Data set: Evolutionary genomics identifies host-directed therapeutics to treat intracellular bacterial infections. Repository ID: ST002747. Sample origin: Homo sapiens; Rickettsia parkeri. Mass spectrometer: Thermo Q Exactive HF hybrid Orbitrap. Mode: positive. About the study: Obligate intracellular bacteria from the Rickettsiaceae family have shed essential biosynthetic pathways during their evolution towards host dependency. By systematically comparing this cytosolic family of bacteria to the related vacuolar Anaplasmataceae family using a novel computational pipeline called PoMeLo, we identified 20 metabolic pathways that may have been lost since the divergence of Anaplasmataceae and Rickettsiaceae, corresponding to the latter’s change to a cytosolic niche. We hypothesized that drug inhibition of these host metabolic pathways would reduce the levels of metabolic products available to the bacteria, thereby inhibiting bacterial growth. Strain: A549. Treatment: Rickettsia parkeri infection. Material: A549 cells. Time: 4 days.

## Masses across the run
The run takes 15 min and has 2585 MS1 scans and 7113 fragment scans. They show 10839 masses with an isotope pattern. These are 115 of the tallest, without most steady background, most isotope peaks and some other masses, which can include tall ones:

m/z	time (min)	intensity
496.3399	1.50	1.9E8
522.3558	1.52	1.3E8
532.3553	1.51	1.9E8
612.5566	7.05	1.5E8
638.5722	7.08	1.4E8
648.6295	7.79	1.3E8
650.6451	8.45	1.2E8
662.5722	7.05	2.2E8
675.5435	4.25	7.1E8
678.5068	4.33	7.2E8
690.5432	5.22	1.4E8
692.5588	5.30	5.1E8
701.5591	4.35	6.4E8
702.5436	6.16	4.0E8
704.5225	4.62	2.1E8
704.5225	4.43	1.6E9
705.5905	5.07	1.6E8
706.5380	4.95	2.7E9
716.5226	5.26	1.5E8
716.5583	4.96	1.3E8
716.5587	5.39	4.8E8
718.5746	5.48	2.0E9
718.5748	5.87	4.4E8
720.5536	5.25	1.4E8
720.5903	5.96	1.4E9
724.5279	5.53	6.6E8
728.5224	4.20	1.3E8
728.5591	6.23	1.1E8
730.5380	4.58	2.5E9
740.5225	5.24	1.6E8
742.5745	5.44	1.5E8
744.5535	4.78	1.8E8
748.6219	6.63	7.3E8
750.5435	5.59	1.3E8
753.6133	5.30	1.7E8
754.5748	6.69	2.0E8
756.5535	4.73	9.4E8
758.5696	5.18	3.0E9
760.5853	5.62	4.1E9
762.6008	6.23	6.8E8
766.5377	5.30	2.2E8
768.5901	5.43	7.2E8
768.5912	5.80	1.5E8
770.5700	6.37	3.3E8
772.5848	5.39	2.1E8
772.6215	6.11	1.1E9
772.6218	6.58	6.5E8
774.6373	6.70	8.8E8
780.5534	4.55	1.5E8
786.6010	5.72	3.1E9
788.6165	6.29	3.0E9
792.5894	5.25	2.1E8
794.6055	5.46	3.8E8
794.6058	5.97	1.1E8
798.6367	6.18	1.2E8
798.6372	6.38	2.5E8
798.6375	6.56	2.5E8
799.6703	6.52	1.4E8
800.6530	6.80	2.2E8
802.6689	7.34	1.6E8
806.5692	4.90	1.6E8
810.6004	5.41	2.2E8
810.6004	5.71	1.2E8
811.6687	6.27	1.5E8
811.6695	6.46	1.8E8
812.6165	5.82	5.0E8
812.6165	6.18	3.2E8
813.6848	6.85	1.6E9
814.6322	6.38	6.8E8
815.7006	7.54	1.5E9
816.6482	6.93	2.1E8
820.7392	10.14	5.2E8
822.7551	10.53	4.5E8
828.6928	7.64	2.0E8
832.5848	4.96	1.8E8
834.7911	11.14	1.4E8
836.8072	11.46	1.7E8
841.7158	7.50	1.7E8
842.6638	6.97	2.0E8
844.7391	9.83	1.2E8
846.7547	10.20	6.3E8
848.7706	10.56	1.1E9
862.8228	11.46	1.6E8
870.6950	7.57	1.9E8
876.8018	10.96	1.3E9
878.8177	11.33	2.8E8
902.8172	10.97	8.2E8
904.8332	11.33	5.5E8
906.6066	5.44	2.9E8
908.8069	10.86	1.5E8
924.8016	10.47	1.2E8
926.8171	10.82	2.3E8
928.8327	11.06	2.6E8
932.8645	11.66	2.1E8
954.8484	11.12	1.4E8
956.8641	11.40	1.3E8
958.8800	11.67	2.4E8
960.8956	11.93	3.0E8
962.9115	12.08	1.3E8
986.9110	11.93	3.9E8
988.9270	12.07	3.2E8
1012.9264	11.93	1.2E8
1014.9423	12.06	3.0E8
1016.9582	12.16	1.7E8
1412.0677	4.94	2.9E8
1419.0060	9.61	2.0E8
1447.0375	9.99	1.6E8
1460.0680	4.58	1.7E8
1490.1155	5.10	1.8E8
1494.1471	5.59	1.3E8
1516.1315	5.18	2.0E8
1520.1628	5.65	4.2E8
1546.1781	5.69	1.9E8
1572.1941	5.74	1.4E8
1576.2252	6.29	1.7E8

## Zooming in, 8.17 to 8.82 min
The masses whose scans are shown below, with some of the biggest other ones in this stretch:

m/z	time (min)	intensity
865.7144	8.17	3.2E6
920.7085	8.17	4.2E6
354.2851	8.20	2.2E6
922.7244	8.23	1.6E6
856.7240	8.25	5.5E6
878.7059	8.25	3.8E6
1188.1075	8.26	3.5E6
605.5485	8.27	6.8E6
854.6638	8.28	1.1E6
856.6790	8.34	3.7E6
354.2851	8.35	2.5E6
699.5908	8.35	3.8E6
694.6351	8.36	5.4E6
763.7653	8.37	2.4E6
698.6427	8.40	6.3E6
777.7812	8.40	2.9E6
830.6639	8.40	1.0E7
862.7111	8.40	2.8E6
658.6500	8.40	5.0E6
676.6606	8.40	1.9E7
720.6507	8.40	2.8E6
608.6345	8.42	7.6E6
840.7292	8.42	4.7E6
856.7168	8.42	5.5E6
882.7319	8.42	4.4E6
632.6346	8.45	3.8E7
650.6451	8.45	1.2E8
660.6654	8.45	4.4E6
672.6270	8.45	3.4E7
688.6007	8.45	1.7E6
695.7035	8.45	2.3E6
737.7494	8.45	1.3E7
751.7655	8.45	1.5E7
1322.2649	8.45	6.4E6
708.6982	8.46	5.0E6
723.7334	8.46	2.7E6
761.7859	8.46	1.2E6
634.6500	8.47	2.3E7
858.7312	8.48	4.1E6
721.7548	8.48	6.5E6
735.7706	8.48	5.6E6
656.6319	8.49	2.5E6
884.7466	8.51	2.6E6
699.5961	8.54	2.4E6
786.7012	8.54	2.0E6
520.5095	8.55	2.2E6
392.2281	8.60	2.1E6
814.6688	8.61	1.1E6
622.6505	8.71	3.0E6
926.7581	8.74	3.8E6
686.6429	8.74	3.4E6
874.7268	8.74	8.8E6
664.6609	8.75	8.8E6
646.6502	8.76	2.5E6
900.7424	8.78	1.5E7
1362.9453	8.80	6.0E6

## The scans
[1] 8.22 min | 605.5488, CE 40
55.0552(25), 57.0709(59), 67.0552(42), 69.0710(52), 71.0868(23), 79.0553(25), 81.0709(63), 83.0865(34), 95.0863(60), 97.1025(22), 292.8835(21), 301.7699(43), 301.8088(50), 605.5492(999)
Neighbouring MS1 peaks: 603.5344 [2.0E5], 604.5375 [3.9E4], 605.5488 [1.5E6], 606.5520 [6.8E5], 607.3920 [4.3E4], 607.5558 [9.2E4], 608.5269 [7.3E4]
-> Ion C37H74NaO4+, likely [M+Na]+ of C37H74O4; structure open. Class: Glycerolipids. This ion alone may not settle the call.
Peak assignments: m/z 605.5492 C37H74NaO4+ (precursor); m/z 97.1025 C7H13+; m/z 95.0863 C7H11+; m/z 83.0865 C6H11+; m/z 81.0709 C6H9+; m/z 79.0553 C6H7+; m/z 71.0868 C5H11+; m/z 69.0710 C5H9+; m/z 67.0552 C5H7+; m/z 57.0709 C4H9+; m/z 55.0552 C4H7+

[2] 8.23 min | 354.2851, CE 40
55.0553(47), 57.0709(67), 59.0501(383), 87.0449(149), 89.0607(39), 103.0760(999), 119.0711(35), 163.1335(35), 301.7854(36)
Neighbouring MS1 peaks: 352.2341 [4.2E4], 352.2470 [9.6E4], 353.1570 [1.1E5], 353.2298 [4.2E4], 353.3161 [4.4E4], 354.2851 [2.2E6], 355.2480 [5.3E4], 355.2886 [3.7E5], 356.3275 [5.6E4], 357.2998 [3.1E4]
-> Ion C17H40NO6+, likely [M+NH4]+ of C17H36O6; structure open. Class: Organooxygen compounds.
Possible structures for C17H36O6 [M+NH4]+ (probability): CCCCOCCOCCOCOCCOCCOCCCC 0.38; none of these 0.62
Peak assignments: m/z 103.0760 C5H11O2+; m/z 87.0449 C4H7O2+; m/z 59.0501 C3H7O+; m/z 57.0709 C4H9+; m/z 55.0553 C4H7+

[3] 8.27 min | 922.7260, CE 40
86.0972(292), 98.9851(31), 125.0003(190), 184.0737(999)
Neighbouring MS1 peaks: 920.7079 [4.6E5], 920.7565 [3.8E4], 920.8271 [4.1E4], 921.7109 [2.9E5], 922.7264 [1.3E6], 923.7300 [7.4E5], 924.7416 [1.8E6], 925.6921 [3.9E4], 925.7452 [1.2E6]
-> [M+H]+ of PC 46:4, C54H100NO8P (rule-based lipid annotation).
Peak assignments: m/z 184.0737 C5H15NO4P+; m/z 125.0003 C2H6O4P+; m/z 86.0972 C5H12N+

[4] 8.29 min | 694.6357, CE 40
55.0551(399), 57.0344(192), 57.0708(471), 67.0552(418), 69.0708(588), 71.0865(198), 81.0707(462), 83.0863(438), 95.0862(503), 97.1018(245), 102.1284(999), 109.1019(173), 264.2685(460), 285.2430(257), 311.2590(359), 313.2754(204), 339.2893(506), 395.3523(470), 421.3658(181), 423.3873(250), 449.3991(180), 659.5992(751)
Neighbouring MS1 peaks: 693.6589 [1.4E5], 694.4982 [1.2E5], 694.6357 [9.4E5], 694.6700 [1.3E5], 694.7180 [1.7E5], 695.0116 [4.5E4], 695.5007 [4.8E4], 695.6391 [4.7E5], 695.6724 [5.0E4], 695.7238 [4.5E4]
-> Ion formula C43H84NO5+; adduct and structure open. Class: Glycerolipids.
Peak assignments: m/z 659.5992 C43H79O4+; m/z 423.3873 C27H51O3+; m/z 313.2754 C19H37O3+; m/z 311.2590 C19H35O3+; m/z 109.1019 C8H13+; m/z 97.1018 C7H13+; m/z 95.0862 C7H11+; m/z 83.0863 C6H11+; m/z 81.0707 C6H9+; m/z 71.0865 C5H11+; m/z 69.0708 C5H9+; m/z 67.0552 C5H7+; m/z 57.0708 C4H9+; m/z 57.0344 C3H5O+; m/z 55.0551 C4H7+

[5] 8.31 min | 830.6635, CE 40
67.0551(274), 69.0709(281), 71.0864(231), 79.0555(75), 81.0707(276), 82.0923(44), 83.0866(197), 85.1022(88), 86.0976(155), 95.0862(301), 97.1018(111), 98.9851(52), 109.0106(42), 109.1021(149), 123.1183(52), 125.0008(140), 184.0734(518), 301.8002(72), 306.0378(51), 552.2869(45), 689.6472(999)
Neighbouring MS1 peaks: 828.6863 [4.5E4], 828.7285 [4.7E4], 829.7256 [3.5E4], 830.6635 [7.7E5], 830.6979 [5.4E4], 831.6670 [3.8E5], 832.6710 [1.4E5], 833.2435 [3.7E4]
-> Ion formula C47H93NO8P+; adduct and structure open. Class: Glycerophospholipids.
Peak assignments: m/z 689.6472 C45H85O4+; m/z 125.0008 C2H6O4P+; m/z 123.1183 C9H15+; m/z 109.1021 C8H13+; m/z 98.9851 H4O4P+; m/z 97.1018 C7H13+; m/z 95.0862 C7H11+; m/z 86.0976 C5H12N+; m/z 85.1022 C6H13+; m/z 83.0866 C6H11+; m/z 81.0707 C6H9+; m/z 79.0555 C6H7+; m/z 71.0864 C5H11+; m/z 69.0709 C5H9+; m/z 67.0551 C5H7+

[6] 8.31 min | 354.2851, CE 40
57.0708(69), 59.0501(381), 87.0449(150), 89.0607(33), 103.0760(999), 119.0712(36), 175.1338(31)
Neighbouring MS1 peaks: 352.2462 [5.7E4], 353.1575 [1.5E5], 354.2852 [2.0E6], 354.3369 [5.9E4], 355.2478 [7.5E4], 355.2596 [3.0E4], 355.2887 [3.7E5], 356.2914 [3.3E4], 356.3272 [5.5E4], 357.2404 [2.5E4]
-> Ion C17H40NO6+, likely [M+NH4]+ of C17H36O6; structure open. Class: Organooxygen compounds.
Possible structures for C17H36O6 [M+NH4]+ (probability): CCCCOCCOCCOCOCCOCCOCCCC 0.38; none of these 0.62
Peak assignments: m/z 103.0760 C5H11O2+; m/z 87.0449 C4H7O2+; m/z 59.0501 C3H7O+; m/z 57.0708 C4H9+

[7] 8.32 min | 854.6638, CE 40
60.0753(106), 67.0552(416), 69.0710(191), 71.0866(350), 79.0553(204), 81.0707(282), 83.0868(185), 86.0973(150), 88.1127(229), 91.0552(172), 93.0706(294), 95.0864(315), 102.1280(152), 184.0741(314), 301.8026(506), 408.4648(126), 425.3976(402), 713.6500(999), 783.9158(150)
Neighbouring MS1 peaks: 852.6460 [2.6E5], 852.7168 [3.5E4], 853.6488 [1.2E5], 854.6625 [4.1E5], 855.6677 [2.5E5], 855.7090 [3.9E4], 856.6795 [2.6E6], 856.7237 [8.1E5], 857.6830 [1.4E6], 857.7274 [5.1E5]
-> Ion formula C49H93NO8P+; adduct and structure open. Class: Glycerophospholipids.
Peak assignments: m/z 713.6500 C47H85O4+; m/z 184.0741 C5H15NO4P+; m/z 102.1280 C6H16N+; m/z 95.0864 C7H11+; m/z 93.0706 C7H9+; m/z 91.0552 C7H7+; m/z 88.1127 C5H14N+; m/z 86.0973 C5H12N+; m/z 83.0868 C6H11+; m/z 81.0707 C6H9+; m/z 79.0553 C6H7+; m/z 71.0866 C5H11+; m/z 69.0710 C5H9+; m/z 67.0552 C5H7+

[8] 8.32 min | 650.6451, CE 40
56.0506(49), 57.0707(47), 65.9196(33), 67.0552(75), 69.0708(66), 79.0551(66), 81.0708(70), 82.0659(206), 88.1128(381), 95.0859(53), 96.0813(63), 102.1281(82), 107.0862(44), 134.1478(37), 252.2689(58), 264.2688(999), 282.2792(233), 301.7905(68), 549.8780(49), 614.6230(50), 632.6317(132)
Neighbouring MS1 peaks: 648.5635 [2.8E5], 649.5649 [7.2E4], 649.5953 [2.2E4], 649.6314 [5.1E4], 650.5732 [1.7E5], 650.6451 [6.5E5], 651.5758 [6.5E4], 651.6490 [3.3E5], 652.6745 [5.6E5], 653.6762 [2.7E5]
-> Cer 18:1;O2/24:0, C42H83NO3, [M+H]+; ceramide by its class-specific fragments. Double-bond positions are not determined.
Peak assignments: m/z 107.0862 C8H11+; m/z 102.1281 C6H16N+; m/z 96.0813 C6H10N+; m/z 95.0859 C7H11+; m/z 88.1128 C5H14N+; m/z 82.0659 C5H8N+; m/z 81.0708 C6H9+; m/z 79.0551 C6H7+; m/z 69.0708 C5H9+; m/z 67.0552 C5H7+; m/z 57.0707 C4H9+; m/z 56.0506 C3H6N+

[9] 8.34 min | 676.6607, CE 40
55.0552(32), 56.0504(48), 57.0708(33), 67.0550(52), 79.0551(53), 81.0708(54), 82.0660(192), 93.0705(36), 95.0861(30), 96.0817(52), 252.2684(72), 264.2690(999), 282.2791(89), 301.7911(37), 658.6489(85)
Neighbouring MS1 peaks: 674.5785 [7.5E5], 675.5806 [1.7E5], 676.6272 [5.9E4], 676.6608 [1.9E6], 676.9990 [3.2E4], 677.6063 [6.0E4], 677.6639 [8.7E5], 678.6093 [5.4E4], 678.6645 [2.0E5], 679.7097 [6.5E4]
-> The fragments point to ceramide: Cer 18:1;O2/26:1, C44H85NO3, [M+H]+.
Peak assignments: m/z 96.0817 C6H10N+; m/z 82.0660 C5H8N+; m/z 81.0708 C6H9+; m/z 79.0551 C6H7+; m/z 67.0550 C5H7+; m/z 56.0504 C3H6N+

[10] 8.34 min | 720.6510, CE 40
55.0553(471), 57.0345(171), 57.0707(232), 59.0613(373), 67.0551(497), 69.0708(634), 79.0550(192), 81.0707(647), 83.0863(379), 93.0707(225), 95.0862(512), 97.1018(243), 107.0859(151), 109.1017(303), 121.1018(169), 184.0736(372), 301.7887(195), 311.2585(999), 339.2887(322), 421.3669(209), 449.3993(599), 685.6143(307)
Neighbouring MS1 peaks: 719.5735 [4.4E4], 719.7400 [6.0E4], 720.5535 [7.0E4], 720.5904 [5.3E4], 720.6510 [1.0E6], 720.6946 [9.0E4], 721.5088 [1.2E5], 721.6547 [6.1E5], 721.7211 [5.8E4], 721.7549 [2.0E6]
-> Level 4: C45H86NO5+.
Peak assignments: m/z 121.1018 C9H13+; m/z 109.1017 C8H13+; m/z 107.0859 C8H11+; m/z 97.1018 C7H13+; m/z 95.0862 C7H11+; m/z 93.0707 C7H9+; m/z 83.0863 C6H11+; m/z 81.0707 C6H9+; m/z 79.0550 C6H7+; m/z 69.0708 C5H9+; m/z 67.0551 C5H7+; m/z 57.0707 C4H9+; m/z 57.0345 C3H5O+; m/z 55.0553 C4H7+

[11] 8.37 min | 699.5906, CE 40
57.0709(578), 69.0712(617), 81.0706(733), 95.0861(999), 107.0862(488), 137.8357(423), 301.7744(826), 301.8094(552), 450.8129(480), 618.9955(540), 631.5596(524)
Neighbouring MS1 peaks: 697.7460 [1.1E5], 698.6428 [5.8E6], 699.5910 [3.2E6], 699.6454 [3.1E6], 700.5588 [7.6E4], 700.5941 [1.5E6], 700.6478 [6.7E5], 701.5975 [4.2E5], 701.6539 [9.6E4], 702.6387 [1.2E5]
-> Ion formula probably C43H80NaO5+.
Peak assignments: m/z 107.0862 C8H11+; m/z 95.0861 C7H11+; m/z 81.0706 C6H9+; m/z 69.0712 C5H9+; m/z 57.0709 C4H9+

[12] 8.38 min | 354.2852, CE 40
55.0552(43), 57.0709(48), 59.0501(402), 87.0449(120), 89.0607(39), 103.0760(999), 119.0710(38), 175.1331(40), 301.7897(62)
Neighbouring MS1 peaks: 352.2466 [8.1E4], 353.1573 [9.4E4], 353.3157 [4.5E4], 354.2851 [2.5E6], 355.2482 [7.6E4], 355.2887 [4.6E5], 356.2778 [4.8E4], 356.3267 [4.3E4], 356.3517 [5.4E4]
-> Ion C17H40NO6+, likely [M+NH4]+ of C17H36O6; structure open. Class: Organooxygen compounds.
Possible structures for C17H36O6 [M+NH4]+ (probability): CCCCOCCOCCOCOCCOCCOCCCC 0.38; none of these 0.62
Peak assignments: m/z 175.1331 C9H19O3+; m/z 103.0760 C5H11O2+; m/z 87.0449 C4H7O2+; m/z 59.0501 C3H7O+; m/z 57.0709 C4H9+; m/z 55.0552 C4H7+

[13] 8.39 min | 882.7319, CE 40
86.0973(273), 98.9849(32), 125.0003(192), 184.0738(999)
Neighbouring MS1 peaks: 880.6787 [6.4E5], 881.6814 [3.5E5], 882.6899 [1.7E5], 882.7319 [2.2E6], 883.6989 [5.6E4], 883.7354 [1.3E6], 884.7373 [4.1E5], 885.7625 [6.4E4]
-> ether phosphatidylcholine; PC O-44:3; C52H100NO7P; [M+H]+.
Peak assignments: m/z 184.0738 C5H15NO4P+; m/z 125.0003 C2H6O4P+; m/z 86.0973 C5H12N+

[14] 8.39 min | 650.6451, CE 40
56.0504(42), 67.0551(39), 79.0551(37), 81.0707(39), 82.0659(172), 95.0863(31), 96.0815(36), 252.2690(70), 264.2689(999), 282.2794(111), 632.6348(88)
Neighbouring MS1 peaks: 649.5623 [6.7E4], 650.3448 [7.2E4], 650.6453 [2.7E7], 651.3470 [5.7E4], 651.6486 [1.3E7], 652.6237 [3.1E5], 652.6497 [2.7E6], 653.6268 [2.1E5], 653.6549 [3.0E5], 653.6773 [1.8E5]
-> Level 3: Cer 18:1;O2/24:0 | C42H83NO3 | [M+H]+.
Peak assignments: m/z 82.0659 C5H8N+; m/z 56.0504 C3H6N+

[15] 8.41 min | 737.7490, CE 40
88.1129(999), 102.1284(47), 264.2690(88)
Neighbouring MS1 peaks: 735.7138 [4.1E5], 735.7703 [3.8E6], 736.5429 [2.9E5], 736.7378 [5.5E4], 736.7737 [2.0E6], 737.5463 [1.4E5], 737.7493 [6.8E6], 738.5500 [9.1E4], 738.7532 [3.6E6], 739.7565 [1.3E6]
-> Formula C47H96N2O3 ([M+H]+), rings plus double bonds: 1. No structure assigned.
Peak assignments: m/z 102.1284 C6H16N+; m/z 88.1129 C5H14N+

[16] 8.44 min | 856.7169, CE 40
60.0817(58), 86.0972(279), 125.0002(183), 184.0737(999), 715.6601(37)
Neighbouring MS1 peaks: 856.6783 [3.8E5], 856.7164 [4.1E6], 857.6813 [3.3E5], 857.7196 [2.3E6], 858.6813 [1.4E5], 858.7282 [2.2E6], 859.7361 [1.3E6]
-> [M+H]+ of PC O-42:2, C50H98NO7P (rule-based lipid annotation).
Peak assignments: m/z 184.0737 C5H15NO4P+; m/z 125.0002 C2H6O4P+; m/z 86.0972 C5H12N+; m/z 60.0817 C3H10N+

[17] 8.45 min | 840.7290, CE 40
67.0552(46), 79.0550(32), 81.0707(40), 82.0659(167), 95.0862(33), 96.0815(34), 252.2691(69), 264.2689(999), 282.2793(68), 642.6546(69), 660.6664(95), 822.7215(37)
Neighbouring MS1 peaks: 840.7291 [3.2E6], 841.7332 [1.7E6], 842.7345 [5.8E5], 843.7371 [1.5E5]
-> The fragments point to hexosylceramide: HexCer 18:1;O2/26:0, C50H97NO8, [M+H]+.
Peak assignments: m/z 82.0659 C5H8N+; m/z 81.0707 C6H9+; m/z 67.0552 C5H7+

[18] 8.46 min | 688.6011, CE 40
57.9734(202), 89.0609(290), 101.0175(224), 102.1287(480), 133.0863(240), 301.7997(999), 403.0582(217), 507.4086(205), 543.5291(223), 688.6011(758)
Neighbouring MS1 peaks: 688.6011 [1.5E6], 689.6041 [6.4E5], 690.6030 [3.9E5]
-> Elutes with scan 8, and together they fit one molecule, C42H83NO3, as [M+H]+ there and [M+K]+ here. That would make the ion C42H83KNO3+.

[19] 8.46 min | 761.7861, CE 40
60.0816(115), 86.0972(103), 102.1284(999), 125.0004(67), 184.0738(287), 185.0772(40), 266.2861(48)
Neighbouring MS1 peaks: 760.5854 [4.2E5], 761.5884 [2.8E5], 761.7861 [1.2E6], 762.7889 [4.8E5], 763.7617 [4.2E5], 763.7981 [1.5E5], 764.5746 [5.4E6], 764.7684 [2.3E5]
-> By mass alone: 102.1284 C6H16N+, 86.0972 C5H12N+, 60.0816 C3H10N+. Formula: undetermined. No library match.

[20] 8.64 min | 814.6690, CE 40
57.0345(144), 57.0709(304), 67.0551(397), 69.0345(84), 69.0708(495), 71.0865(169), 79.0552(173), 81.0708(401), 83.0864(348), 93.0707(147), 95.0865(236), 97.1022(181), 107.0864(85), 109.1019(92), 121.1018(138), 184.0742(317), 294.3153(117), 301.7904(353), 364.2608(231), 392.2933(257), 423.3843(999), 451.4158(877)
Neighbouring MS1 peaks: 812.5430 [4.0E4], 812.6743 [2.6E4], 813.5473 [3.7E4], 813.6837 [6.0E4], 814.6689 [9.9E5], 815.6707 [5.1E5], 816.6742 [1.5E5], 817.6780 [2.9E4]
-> Ion formula C47H93NO7P+; adduct and structure open. Class: Glycerophospholipids.
Peak assignments: m/z 392.2933 C24H40O4+•; m/z 184.0742 C5H15NO4P+; m/z 121.1018 C9H13+; m/z 109.1019 C8H13+; m/z 107.0864 C8H11+; m/z 97.1022 C7H13+; m/z 95.0865 C7H11+; m/z 93.0707 C7H9+; m/z 83.0864 C6H11+; m/z 81.0708 C6H9+; m/z 79.0552 C6H7+; m/z 71.0865 C5H11+; m/z 69.0708 C5H9+; m/z 69.0345 C4H5O+; m/z 67.0551 C5H7+; m/z 57.0709 C4H9+; m/z 57.0345 C3H5O+

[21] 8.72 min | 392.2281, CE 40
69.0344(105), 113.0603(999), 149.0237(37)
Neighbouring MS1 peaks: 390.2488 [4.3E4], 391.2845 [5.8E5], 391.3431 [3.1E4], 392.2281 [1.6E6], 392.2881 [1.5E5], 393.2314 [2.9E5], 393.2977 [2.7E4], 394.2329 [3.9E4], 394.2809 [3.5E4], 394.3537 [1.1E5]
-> Tentatively C=C(C)C(=O)OCCOCCOCCOCCOCCOC(=O)C(=C)C (C18H30O8, [M+NH4]+).
Possible structures for C18H30O8 [M+NH4]+ (probability): C=C(C)C(=O)OCCOCCOCCOCCOCCOC(=O)C(=C)C 0.68; none of these 0.32
Peak assignments: m/z 113.0603 C6H9O2+; m/z 69.0344 C4H5O+

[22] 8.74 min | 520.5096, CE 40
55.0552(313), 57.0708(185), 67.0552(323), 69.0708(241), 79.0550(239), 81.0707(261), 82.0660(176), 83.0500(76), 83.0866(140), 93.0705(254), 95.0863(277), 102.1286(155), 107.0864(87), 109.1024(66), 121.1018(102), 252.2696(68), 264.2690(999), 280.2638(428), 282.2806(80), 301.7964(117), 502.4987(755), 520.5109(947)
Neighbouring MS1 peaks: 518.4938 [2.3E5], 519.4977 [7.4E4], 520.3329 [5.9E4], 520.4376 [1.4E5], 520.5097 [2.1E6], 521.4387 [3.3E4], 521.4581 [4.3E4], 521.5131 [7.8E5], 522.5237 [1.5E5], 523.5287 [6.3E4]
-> Ion formula C34H66NO2+; adduct and structure open.
Peak assignments: m/z 520.5109 C34H66NO2+ (precursor); m/z 282.2806 C18H36NO+; m/z 252.2696 C17H34N+; m/z 121.1018 C9H13+; m/z 109.1024 C8H13+; m/z 107.0864 C8H11+; m/z 102.1286 C6H16N+; m/z 95.0863 C7H11+; m/z 93.0705 C7H9+; m/z 83.0866 C6H11+; m/z 83.0500 C5H7O+; m/z 82.0660 C5H8N+; m/z 81.0707 C6H9+; m/z 79.0550 C6H7+; m/z 69.0708 C5H9+; m/z 67.0552 C5H7+; m/z 57.0708 C4H9+; m/z 55.0552 C4H7+

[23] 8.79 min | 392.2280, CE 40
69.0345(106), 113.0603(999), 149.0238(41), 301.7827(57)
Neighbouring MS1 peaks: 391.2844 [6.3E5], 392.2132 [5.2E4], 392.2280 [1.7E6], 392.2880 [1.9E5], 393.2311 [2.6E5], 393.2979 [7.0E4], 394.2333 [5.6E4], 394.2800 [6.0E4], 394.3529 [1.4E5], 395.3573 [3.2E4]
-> Tentatively C=C(C)C(=O)OCCOCCOCCOCCOCCOC(=O)C(=C)C or a related isomer (C18H30O8, [M+NH4]+).
Possible structures for C18H30O8 [M+NH4]+ (probability): C=C(C)C(=O)OCCOCCOCCOCCOCCOC(=O)C(=C)C 0.37; none of these 0.63
Peak assignments: m/z 149.0238 C8H5O3+; m/z 113.0603 C6H9O2+; m/z 69.0345 C4H5O+

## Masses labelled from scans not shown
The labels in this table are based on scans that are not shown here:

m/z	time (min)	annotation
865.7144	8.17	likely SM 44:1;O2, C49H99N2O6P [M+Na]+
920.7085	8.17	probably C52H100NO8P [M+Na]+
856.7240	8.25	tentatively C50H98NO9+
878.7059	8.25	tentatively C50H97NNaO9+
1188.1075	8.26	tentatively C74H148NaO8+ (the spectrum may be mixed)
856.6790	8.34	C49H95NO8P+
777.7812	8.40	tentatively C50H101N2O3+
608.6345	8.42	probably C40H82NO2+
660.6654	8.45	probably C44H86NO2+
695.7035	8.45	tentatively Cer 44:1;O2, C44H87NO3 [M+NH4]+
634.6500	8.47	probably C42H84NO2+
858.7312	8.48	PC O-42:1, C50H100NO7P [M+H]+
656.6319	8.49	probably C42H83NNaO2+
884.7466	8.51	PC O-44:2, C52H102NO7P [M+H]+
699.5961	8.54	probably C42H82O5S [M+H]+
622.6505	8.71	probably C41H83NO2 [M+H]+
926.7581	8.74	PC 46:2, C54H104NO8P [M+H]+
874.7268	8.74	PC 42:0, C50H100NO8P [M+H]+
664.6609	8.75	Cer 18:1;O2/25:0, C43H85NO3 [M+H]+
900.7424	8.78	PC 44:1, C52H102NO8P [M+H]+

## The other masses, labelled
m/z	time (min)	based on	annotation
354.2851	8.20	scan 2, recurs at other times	probably C17H36O6 [M+NH4]+ (perhaps background, or a peak's tail)
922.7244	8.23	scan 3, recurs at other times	PC 46:4, C54H100NO8P [M+H]+ (perhaps background, or a peak's tail)
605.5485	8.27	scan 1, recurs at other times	probably C37H74O4 [M+Na]+ (perhaps background, or a peak's tail)
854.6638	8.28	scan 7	C49H93NO8P+
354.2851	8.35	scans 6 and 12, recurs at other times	probably C17H36O6 [M+NH4]+ (perhaps background, or a peak's tail)
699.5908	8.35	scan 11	tentatively C43H80NaO5+
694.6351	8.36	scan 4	C43H84NO5+
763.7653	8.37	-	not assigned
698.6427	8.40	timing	probably [M+Na]+ of the molecule that gives 676.6606 (Cer 18:1;O2/26:1)
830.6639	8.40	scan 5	C47H93NO8P+
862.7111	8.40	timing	probably [M+Na]+ of the molecule that gives 840.7292 (HexCer 18:1;O2/26:0)
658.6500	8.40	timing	probably [M+H-H2O]+ of the molecule that gives 676.6606 (Cer 18:1;O2/26:1)
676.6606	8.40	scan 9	Cer 18:1;O2/26:1, C44H85NO3 [M+H]+
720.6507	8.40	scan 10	C45H86NO5+
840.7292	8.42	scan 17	HexCer 18:1;O2/26:0, C50H97NO8 [M+H]+
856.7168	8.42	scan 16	PC O-42:2, C50H98NO7P [M+H]+
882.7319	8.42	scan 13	PC O-44:3, C52H100NO7P [M+H]+
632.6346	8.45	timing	probably [M+H-H2O]+ of the molecule that gives 650.6451 (Cer 18:1;O2/24:0)
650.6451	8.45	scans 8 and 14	Cer 18:1;O2/24:0, C42H83NO3 [M+H]+
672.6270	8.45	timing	probably [M+Na]+ of the molecule that gives 650.6451 (Cer 18:1;O2/24:0)
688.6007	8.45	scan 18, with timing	probably [M+K]+ of the molecule that gives 650.6451 (Cer 18:1;O2/24:0)
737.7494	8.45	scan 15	probably C47H96N2O3 [M+H]+
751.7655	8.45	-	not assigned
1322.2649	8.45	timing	probably [2M+Na]+ of the molecule that gives 650.6451 (Cer 18:1;O2/24:0)
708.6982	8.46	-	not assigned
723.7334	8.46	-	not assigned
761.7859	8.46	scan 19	not assigned
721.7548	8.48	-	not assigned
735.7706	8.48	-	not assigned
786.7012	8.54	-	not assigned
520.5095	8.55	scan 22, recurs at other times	C34H66NO2+ (perhaps background, or a peak's tail)
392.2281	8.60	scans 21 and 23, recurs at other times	tentatively C=C(C)C(=O)OCCOCCOCCOCCOCCOC(=O)C(=C)C, C18H30O8 [M+NH4]+, usually a lab contaminant (perhaps background, or a peak's tail)
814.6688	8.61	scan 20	C47H93NO7P+
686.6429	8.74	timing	probably [M+Na]+ of the molecule that gives 664.6609 (Cer 18:1;O2/25:0)
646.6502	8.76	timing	probably [M+H-H2O]+ of the molecule that gives 664.6609 (Cer 18:1;O2/25:0)
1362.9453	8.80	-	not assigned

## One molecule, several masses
- At 8.40 min, 3 masses probably come from one molecule, Cer 18:1;O2/26:1 (C44H85NO3): 676.6606 [M+H]+, 698.6427 [M+Na]+ and 658.6500 [M+H-H2O]+.
- At 8.42 min, 2 masses probably come from one molecule, HexCer 18:1;O2/26:0 (C50H97NO8): 840.7292 [M+H]+ and 862.7111 [M+Na]+.
- At 8.45 min, 5 masses probably come from one molecule, Cer 18:1;O2/24:0 (C42H83NO3): 650.6451 [M+H]+, 672.6270 [M+Na]+, 688.6007 [M+K]+, 632.6346 [M+H-H2O]+ and 1322.2649 [2M+Na]+.
- At 8.75 min, 3 masses probably come from one molecule, Cer 18:1;O2/25:0 (C43H85NO3): 664.6609 [M+H]+, 686.6429 [M+Na]+ and 646.6502 [M+H-H2O]+.